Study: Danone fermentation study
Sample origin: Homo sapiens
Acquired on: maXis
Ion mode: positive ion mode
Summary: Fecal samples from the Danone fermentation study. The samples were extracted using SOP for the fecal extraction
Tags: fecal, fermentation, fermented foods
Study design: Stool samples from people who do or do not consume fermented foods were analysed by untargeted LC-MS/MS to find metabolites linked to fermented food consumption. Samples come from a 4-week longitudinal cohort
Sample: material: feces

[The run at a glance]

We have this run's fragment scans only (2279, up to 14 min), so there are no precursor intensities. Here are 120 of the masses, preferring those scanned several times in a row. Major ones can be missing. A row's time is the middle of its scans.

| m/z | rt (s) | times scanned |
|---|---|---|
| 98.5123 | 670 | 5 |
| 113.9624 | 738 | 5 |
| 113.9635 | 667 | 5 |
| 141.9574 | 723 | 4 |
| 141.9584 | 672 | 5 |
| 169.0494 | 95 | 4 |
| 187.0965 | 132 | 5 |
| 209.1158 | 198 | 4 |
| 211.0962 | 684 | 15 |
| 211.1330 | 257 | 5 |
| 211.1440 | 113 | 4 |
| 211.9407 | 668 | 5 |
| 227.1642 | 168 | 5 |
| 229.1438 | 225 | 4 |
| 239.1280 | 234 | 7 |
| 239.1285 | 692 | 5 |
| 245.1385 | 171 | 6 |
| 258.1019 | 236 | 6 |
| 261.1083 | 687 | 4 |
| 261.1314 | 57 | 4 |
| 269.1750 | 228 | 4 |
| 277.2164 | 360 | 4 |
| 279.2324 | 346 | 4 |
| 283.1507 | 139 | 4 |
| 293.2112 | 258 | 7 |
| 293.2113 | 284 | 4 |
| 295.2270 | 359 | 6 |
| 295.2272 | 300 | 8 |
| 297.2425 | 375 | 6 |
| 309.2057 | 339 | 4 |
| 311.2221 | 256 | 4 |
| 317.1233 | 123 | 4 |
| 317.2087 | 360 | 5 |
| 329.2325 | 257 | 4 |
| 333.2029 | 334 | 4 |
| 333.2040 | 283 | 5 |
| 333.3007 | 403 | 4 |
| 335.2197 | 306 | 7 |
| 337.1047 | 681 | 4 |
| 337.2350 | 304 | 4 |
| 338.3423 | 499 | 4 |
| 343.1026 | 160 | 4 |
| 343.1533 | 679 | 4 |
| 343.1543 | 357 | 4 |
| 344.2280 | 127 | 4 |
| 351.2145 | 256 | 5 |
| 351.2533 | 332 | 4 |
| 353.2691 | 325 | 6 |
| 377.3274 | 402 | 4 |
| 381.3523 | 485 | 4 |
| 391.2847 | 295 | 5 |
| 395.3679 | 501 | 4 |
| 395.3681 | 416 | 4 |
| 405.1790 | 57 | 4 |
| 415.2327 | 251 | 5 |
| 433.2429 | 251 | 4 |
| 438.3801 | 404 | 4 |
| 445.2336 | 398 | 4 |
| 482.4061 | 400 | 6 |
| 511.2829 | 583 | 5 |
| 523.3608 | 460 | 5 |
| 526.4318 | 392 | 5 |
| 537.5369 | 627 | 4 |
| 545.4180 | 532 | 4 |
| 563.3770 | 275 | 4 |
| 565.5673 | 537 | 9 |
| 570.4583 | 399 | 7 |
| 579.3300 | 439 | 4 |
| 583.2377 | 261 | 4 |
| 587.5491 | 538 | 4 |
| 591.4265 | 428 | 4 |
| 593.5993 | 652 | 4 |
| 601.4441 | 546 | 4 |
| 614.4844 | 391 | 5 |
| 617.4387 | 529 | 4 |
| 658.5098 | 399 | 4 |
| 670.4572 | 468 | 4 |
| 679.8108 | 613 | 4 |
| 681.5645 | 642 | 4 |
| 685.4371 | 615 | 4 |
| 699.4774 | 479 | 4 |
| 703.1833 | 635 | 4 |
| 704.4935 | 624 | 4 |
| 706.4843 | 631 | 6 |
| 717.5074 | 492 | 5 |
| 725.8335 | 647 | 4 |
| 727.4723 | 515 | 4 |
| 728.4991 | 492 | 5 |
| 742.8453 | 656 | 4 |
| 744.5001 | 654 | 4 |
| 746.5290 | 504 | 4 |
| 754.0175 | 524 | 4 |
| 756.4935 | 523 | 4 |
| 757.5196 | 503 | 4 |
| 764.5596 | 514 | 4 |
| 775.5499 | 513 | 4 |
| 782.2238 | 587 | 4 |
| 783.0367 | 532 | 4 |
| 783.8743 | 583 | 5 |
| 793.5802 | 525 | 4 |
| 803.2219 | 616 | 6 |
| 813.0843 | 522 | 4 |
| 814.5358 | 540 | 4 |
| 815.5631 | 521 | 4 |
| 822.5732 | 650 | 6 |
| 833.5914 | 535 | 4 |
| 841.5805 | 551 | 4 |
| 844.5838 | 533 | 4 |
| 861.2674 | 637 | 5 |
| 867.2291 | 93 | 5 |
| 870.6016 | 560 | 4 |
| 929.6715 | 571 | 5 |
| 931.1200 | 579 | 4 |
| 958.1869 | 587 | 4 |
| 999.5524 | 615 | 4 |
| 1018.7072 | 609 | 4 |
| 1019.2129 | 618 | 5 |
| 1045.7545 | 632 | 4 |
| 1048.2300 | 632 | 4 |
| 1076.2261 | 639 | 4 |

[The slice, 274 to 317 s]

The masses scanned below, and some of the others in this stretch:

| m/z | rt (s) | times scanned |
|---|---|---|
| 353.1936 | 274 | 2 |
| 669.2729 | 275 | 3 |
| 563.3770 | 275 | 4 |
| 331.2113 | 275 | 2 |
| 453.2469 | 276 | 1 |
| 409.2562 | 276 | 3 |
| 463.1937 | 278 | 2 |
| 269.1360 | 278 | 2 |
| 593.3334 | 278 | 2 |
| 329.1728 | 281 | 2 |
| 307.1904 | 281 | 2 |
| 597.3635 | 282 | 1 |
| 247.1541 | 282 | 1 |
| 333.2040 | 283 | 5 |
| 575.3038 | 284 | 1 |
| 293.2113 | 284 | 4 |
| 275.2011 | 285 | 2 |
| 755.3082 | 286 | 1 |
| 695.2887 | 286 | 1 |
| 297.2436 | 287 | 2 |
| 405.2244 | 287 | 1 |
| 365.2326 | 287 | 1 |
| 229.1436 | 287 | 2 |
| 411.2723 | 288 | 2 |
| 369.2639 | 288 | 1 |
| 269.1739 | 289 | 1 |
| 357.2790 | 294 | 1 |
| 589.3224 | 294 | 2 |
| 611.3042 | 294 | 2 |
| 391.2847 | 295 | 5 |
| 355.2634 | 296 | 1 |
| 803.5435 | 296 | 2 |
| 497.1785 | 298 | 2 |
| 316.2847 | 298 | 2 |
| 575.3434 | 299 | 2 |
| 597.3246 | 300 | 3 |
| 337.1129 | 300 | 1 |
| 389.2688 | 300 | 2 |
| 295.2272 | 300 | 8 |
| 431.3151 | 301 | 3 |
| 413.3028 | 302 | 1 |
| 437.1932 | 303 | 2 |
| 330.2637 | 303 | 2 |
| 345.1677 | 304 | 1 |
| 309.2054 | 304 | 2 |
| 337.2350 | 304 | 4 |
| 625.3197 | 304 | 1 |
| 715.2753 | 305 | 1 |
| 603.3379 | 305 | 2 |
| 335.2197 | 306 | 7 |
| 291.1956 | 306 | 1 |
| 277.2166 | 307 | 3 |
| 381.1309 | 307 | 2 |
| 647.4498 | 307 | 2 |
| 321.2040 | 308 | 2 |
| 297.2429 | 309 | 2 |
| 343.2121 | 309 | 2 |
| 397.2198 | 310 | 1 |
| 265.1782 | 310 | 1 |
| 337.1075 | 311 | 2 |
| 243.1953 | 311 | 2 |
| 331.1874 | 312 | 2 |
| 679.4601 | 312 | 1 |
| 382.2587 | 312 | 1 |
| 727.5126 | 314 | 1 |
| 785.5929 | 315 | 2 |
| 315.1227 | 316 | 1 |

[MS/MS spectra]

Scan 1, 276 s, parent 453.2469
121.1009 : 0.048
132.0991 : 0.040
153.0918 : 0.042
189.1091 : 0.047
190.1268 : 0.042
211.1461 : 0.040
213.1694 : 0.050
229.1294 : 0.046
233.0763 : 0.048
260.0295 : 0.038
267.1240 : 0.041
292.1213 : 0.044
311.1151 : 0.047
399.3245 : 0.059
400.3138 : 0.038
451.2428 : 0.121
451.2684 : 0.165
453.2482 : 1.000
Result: Small ions: 121.1009 C9H13+. Formula: undetermined. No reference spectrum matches.

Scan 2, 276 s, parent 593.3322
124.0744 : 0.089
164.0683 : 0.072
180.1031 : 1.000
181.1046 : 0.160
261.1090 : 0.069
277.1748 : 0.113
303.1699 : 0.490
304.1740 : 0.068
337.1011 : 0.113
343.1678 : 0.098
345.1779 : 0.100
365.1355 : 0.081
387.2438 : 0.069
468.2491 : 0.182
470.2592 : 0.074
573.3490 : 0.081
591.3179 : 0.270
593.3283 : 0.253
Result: C33H45N4O6+; most likely C33H44N4O6 as [M+H]+. No structure assigned.

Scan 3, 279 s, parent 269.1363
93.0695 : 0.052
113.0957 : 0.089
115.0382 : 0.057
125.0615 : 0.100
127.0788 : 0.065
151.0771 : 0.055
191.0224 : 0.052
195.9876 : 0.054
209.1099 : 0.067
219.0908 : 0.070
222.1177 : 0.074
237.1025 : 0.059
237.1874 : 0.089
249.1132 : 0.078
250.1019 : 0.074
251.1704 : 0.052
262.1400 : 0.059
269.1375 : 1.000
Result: Best ion formula, uncertain: C12H22NaO5+. This ion alone may not settle the call.

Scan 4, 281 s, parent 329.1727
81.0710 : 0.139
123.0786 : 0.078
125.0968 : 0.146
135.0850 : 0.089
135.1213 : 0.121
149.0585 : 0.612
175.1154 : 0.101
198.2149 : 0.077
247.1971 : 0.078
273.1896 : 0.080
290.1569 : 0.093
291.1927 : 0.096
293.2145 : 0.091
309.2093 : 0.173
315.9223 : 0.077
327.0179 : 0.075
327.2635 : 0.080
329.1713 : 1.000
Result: Ion formula C18H26NaO4+; adduct and structure open. This ion alone may not settle the call.

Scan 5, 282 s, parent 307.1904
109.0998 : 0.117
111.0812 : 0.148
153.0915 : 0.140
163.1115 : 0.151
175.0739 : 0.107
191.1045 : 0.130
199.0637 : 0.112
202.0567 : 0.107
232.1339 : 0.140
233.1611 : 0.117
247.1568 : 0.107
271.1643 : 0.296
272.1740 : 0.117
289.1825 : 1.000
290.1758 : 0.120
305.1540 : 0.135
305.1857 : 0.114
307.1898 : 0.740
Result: Ion formula C18H27O4+; adduct and structure open.

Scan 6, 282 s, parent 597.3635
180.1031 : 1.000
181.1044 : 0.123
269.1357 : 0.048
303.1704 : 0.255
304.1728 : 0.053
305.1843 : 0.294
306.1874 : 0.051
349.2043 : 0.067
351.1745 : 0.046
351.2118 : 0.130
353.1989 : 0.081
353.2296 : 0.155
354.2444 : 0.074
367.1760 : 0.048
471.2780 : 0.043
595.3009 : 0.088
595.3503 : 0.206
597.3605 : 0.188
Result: C33H49N4O6+; most likely C33H48N4O6 as [M+H]+. No structure assigned.

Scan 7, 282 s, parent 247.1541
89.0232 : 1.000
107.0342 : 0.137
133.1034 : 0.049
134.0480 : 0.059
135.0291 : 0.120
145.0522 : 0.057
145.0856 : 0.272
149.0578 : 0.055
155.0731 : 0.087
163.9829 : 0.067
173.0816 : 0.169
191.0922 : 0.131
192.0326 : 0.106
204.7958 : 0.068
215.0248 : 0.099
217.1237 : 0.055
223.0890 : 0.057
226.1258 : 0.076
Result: C12H23O5+; most likely C12H22O5 as [M+H]+. No structure assigned. This scan alone may not settle the call. (p = 0.93).
Possible structures for C12H22O5 [M+H]+ (probability):
- dibutyl (s)-malate, CCCCOC(=O)CC(O)C(=O)OCCCC, p=0.17
- butyl 2-(2-butoxy-2-oxoethoxy)acetate, CCCCOC(=O)COCC(=O)OCCCC, p=0.05
- not listed, p=0.78
Peak assignments:
- 191.0922 C8H15O5+
- 173.0816 C8H13O4+
- 145.0856 C7H13O3+
- 135.0291 C4H7O5+
- 107.0342 C3H7O4+
- 89.0232 C3H5O3+

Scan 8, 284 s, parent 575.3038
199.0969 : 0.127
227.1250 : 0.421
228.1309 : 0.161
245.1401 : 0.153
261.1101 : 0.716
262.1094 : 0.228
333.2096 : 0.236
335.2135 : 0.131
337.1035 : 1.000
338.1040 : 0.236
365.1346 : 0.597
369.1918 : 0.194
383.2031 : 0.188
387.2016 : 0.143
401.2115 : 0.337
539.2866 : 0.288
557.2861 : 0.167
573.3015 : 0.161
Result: Best ion formula, uncertain: C28H47O12+. This scan alone may not settle the call. Much of the strong signal is not assigned to this ion.

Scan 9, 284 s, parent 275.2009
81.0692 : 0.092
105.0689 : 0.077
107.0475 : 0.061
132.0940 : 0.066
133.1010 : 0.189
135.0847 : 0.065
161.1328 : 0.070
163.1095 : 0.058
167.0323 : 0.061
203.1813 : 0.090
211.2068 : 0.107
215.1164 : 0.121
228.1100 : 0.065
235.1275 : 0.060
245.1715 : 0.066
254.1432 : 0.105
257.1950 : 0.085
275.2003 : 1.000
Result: Ion formula C18H27O2+; adduct and structure open.

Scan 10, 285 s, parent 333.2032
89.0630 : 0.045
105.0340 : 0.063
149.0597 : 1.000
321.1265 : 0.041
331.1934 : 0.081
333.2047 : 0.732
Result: Best ion formula, uncertain: C18H30NaO4+. This scan alone may not settle the call. (p = 0.81).
Possible structures for C18H30O4 [M+Na]+ (probability):
- Auxin b, CCC(C)C1C=C(C(O)CC(=O)CC(=O)O)C(C(C)CC)C1, p=0.10
- not listed, p=0.90
Peak assignments:
- 333.2047 precursor
- 149.0597 C9H9O2+
- 105.0340 C7H5O+

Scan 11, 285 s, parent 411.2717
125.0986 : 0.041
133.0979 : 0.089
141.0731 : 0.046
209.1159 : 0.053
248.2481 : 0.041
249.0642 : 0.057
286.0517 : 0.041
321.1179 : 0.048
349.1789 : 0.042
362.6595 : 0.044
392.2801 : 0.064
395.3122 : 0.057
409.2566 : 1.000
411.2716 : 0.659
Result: Formula: undetermined. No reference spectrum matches.

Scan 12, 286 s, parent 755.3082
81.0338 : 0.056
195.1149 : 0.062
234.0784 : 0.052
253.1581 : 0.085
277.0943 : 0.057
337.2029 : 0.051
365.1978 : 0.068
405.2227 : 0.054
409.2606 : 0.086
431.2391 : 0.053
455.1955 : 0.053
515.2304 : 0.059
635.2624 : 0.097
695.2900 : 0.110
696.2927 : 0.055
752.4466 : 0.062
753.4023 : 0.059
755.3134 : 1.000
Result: Best ion formula, uncertain: C34H52NaO17+. This scan alone may not settle the call.

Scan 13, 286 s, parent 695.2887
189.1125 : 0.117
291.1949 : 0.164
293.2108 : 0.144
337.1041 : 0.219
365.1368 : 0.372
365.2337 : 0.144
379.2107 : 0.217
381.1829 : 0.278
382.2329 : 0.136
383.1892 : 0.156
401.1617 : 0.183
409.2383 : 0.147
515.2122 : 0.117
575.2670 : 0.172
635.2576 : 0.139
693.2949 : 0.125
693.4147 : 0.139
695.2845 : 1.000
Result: Ion formula C32H48NaO15+; adduct and structure open. This scan alone may not settle the call. (p = 0.93).
Peak assignments:
- 695.2845 precursor
- 409.2383 C26H33O4+
- 383.1892 C16H31O10+
- 365.2337 C21H33O5+
- 337.1041 C18H18NaO5+
- 293.2108 C18H29O3+
- 291.1949 C18H27O3+
- 189.1125 C9H17O4+

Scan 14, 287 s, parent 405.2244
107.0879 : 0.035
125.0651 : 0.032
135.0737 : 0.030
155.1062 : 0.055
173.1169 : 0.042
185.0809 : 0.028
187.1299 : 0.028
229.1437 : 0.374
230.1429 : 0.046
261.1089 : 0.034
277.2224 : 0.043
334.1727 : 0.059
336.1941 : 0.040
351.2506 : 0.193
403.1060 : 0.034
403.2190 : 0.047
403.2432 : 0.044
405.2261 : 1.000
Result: Formula: undetermined. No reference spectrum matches.

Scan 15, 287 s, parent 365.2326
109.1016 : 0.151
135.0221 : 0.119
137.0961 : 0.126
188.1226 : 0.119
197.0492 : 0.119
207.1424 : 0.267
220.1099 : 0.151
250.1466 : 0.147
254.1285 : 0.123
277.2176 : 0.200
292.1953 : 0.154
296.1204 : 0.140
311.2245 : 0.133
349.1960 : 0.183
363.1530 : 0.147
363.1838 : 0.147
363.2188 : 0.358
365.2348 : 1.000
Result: Best ion formula, uncertain: C21H33O5+.

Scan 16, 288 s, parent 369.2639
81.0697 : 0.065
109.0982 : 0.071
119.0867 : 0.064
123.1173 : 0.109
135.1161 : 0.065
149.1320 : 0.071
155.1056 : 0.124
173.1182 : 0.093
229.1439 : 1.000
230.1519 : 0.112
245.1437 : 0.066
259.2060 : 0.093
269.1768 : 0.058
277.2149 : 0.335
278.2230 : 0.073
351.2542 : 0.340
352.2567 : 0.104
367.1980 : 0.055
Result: Best ion formula, uncertain: C21H37O5+. (p = 0.83).
Peak assignments:
- 351.2542 C21H35O4+
- 277.2149 C18H29O2+
- 259.2060 C18H27O+
- 229.1439 C12H21O4+
- 173.1182 C9H17O3+
- 149.1320 C11H17+
- 135.1161 C10H15+
- 123.1173 C9H15+
- 81.0697 C6H9+

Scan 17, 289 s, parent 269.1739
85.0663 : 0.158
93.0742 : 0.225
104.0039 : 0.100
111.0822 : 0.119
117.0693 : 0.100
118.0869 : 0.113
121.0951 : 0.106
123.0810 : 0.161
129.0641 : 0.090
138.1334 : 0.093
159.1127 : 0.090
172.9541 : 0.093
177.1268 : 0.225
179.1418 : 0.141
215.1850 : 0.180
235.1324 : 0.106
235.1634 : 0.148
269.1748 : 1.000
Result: Best ion formula, uncertain: C15H25O4+. The call may need more than this one scan.

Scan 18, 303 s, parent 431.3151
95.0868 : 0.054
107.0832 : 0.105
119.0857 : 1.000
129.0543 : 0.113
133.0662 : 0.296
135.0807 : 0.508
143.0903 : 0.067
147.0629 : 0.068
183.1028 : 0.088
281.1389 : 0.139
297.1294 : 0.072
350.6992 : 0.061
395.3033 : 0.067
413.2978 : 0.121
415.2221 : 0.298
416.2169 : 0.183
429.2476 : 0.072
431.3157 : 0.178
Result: Ion formula C27H43O4+; adduct and structure open. (p = 0.94).
Peak assignments:
- 431.3157 precursor
- 135.0807 C9H11O+
- 129.0543 C6H9O3+
- 119.0857 C9H11+

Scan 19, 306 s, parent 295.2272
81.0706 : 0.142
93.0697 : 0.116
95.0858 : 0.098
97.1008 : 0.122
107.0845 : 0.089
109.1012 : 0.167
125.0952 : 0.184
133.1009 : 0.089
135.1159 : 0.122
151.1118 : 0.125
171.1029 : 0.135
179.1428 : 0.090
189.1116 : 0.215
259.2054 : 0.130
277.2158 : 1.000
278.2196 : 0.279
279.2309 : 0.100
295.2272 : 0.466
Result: Ion formula C18H31O3+; adduct and structure open. (p = 1.00).
Peak assignments:
- 295.2272 precursor
- 277.2158 C18H29O2+
- 259.2054 C18H27O+
- 179.1428 C12H19O+
- 151.1118 C10H15O+
- 135.1159 C10H15+
- 133.1009 C10H13+
- 125.0952 C8H13O+
- 109.1012 C8H13+
- 97.1008 C7H13+
- 95.0858 C7H11+
- 93.0697 C7H9+
- 81.0706 C6H9+

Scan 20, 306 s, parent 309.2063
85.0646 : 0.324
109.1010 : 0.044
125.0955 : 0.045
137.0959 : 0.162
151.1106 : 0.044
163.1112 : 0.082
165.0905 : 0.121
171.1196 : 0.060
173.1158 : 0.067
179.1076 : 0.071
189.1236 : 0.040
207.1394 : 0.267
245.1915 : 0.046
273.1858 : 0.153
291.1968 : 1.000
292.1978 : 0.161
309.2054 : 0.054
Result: Ion formula C18H29O4+; adduct and structure open. (p = 0.96).
Possible structures for C18H28O4 [M+H]+ (probability):
- 9-A1-PhytoP, CCC1C=CC(=O)C1C=CC(O)CCCCCCCC(=O)O, p=0.05
- C=CCC1OC2OC3(C)CCC4C(C)CCC(OC24O3)C1C, p=0.04
- 9-J1-PhytoP, CCC1C(=O)C=CC1C=CC(O)CCCCCCCC(=O)O, p=0.03
- not listed, p=0.88
Peak assignments:
- 309.2054 precursor
- 291.1968 C18H27O3+
- 273.1858 C18H25O2+
- 179.1076 C11H15O2+
- 165.0905 C10H13O2+
- 163.1112 C11H15O+
- 137.0959 C9H13O+
- 125.0955 C8H13O+
- 109.1010 C8H13+
- 85.0646 C5H9O+

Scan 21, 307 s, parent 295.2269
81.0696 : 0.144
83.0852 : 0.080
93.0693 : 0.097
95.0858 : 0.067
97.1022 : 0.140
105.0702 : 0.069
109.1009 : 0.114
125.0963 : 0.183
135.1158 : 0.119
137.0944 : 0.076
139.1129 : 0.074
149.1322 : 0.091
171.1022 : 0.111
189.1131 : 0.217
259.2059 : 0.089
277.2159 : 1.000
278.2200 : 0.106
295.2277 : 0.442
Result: Ion formula C18H31O3+; adduct and structure open. (p = 1.00).
Peak assignments:
- 295.2277 precursor
- 277.2159 C18H29O2+
- 259.2059 C18H27O+
- 171.1022 C9H15O3+
- 149.1322 C11H17+
- 135.1158 C10H15+
- 125.0963 C8H13O+
- 109.1009 C8H13+
- 105.0702 C8H9+
- 95.0858 C7H11+
- 93.0693 C7H9+
- 83.0852 C6H11+
- 81.0696 C6H9+

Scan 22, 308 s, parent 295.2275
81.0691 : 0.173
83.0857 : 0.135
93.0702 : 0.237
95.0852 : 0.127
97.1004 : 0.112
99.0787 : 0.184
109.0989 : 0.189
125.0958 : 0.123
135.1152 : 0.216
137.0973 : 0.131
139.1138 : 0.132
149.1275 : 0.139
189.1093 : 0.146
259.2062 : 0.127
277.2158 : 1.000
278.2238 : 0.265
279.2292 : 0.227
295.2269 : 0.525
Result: Ion formula C18H31O3+; adduct and structure open. (p = 1.00).
Peak assignments:
- 295.2269 precursor
- 278.2238 C18H30O2+•
- 277.2158 C18H29O2+
- 259.2062 C18H27O+
- 125.0958 C8H13O+
- 97.1004 C7H13+
- 95.0852 C7H11+
- 93.0702 C7H9+
- 83.0857 C6H11+
- 81.0691 C6H9+

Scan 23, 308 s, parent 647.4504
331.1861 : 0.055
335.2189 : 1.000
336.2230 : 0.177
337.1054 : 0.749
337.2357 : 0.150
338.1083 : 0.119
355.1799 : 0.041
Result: Ion formula C36H64NaO8+; adduct and structure open. (p = 0.98).
Peak assignments:
- 335.2189 C18H32NaO4+

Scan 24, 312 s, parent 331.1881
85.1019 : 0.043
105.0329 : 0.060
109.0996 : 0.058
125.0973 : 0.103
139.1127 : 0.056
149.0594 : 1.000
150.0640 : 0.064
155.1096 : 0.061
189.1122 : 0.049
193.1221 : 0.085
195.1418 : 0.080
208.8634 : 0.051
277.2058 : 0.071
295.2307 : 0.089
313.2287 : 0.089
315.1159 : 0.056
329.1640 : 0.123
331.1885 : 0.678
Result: Best ion formula, uncertain: C18H28NaO4+. (p = 0.83).
Peak assignments:
- 331.1885 precursor
- 193.1221 C12H17O2+
- 189.1122 C9H17O4+
- 149.0594 C9H9O2+
- 139.1127 C9H15O+
- 105.0329 C7H5O+
- 85.1019 C6H13+

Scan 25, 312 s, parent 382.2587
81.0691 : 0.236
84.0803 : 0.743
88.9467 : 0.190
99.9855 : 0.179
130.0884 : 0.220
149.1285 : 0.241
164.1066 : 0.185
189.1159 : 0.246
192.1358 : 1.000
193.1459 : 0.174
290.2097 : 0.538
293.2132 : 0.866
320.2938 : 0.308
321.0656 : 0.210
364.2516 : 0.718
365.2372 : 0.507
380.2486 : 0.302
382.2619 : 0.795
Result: Ion formula C21H36NO5+; adduct and structure open.

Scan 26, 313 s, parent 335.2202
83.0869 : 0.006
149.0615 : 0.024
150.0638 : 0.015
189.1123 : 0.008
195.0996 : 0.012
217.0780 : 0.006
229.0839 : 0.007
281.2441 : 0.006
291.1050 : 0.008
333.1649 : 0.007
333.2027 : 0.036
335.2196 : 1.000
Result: Ion formula C18H32NaO4+; adduct and structure open. This scan alone may not settle the call.

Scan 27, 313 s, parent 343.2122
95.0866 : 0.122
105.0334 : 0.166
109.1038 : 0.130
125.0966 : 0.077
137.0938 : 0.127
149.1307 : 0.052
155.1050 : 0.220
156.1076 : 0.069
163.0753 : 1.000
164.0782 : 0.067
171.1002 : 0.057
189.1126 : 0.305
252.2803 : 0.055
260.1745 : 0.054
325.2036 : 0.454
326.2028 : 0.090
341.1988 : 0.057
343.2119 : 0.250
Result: C18H31O6+; most likely C18H30O6 as [M+H]+. No structure assigned. This scan alone may not settle the call. (p = 0.72).
Possible structures for C18H30O6 [M+H]+ (probability):
- COC1COC(=O)CCCC(C)C(OC)COC(=O)CC=CC1C, p=0.31
- not listed, p=0.69
Peak assignments:
- 343.2119 precursor
- 189.1126 C9H17O4+
- 163.0753 C10H11O2+
- 125.0966 C8H13O+
- 105.0334 C7H5O+

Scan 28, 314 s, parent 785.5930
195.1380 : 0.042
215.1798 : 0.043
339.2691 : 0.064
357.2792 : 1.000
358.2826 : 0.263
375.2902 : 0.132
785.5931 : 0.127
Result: Ion formula C48H81O8+; adduct and structure open. (p = 1.00).
Peak assignments:
- 785.5931 precursor
- 375.2902 C24H39O3+
- 357.2792 C24H37O2+
- 339.2691 C24H35O+
- 215.1798 C16H23+
- 195.1380 C12H19O2+

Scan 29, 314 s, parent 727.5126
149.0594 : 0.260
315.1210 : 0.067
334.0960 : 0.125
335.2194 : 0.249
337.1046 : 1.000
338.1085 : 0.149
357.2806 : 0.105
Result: Best ion formula, uncertain: C42H72NaO8+. (p = 0.55).
Peak assignments:
- 357.2806 C24H37O2+
- 335.2194 C18H32NaO4+
- 315.1210 C16H20NaO5+
- 149.0594 C9H9O2+

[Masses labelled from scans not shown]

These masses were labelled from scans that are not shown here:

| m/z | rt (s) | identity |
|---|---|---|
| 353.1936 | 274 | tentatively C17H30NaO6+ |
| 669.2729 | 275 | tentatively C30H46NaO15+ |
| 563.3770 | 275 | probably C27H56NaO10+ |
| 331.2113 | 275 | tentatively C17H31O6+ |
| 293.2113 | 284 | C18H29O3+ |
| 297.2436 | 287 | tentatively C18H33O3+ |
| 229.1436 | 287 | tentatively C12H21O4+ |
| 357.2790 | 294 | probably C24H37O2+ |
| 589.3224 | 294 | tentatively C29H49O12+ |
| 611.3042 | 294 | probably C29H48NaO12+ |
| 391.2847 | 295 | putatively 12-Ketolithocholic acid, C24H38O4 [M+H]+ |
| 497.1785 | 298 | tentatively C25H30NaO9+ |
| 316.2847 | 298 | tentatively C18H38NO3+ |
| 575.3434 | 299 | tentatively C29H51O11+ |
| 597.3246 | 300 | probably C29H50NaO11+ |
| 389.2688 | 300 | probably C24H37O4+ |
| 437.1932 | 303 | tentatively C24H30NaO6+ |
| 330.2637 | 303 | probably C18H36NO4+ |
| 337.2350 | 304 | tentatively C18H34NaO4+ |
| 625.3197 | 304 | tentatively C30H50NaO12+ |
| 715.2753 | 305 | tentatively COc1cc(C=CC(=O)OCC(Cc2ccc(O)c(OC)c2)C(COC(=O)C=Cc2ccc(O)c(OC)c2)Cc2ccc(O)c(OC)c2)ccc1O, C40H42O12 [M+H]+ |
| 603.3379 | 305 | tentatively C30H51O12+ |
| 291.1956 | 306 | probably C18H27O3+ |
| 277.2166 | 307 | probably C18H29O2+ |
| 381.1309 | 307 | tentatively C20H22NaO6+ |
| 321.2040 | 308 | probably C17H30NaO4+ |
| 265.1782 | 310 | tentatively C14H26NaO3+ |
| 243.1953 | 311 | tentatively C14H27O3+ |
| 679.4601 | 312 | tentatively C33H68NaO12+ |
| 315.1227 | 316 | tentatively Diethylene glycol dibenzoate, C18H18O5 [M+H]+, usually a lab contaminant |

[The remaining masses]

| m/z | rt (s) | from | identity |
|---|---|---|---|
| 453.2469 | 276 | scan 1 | unknown |
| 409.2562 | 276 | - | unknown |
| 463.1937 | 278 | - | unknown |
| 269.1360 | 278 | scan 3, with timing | probably [M+Na]+ of the molecule that gives 247.1541 (C12H22O5) |
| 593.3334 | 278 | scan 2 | probably C33H44N4O6 [M+H]+ |
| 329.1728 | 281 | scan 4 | probably C18H26NaO4+ |
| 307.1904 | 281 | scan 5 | probably C18H27O4+ |
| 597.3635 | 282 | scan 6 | probably C33H48N4O6 [M+H]+ |
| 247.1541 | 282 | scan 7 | probably C12H22O5 [M+H]+ |
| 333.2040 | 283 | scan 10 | tentatively C18H30NaO4+ |
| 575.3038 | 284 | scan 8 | tentatively C28H47O12+ (the spectrum may be mixed) |
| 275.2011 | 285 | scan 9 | probably C18H27O2+ |
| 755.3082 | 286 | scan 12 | tentatively C34H52NaO17+ |
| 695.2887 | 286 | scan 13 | probably C32H48NaO15+ |
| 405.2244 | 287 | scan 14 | unknown |
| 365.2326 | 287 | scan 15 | tentatively C21H33O5+ |
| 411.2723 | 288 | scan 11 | unknown |
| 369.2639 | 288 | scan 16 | tentatively C21H37O5+ |
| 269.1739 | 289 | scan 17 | tentatively C15H25O4+ |
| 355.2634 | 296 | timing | probably [M+H-2H2O]+ of the molecule that gives 391.2847 (putatively 12-Ketolithocholic acid) |
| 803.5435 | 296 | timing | probably [2M+Na]+ of the molecule that gives 391.2847 (putatively 12-Ketolithocholic acid) |
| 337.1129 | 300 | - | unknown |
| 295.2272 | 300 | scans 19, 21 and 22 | C18H31O3+ |
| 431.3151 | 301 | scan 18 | C27H43O4+ |
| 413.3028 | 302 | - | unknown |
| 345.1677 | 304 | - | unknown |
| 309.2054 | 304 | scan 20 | C18H29O4+ |
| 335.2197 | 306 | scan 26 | probably C18H32NaO4+ |
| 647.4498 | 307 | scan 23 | C36H64NaO8+ |
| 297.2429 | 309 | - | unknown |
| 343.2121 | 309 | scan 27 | probably C18H30O6 [M+H]+ |
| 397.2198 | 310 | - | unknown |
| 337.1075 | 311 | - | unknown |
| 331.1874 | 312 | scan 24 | tentatively C18H28NaO4+ |
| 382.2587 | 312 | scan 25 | probably C21H36NO5+ |
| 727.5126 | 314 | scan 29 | tentatively C42H72NaO8+ |
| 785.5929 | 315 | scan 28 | C48H81O8+ |

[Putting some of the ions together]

- At 282 s, 2 masses probably come from one molecule, C12H22O5: 247.1541 [M+H]+ and 269.1360 [M+Na]+.
- At 295 s, 3 masses probably come from one molecule, putatively 12-Ketolithocholic acid (C24H38O4): 391.2847 [M+H]+, 355.2634 [M+H-2H2O]+ and 803.5435 [2M+Na]+.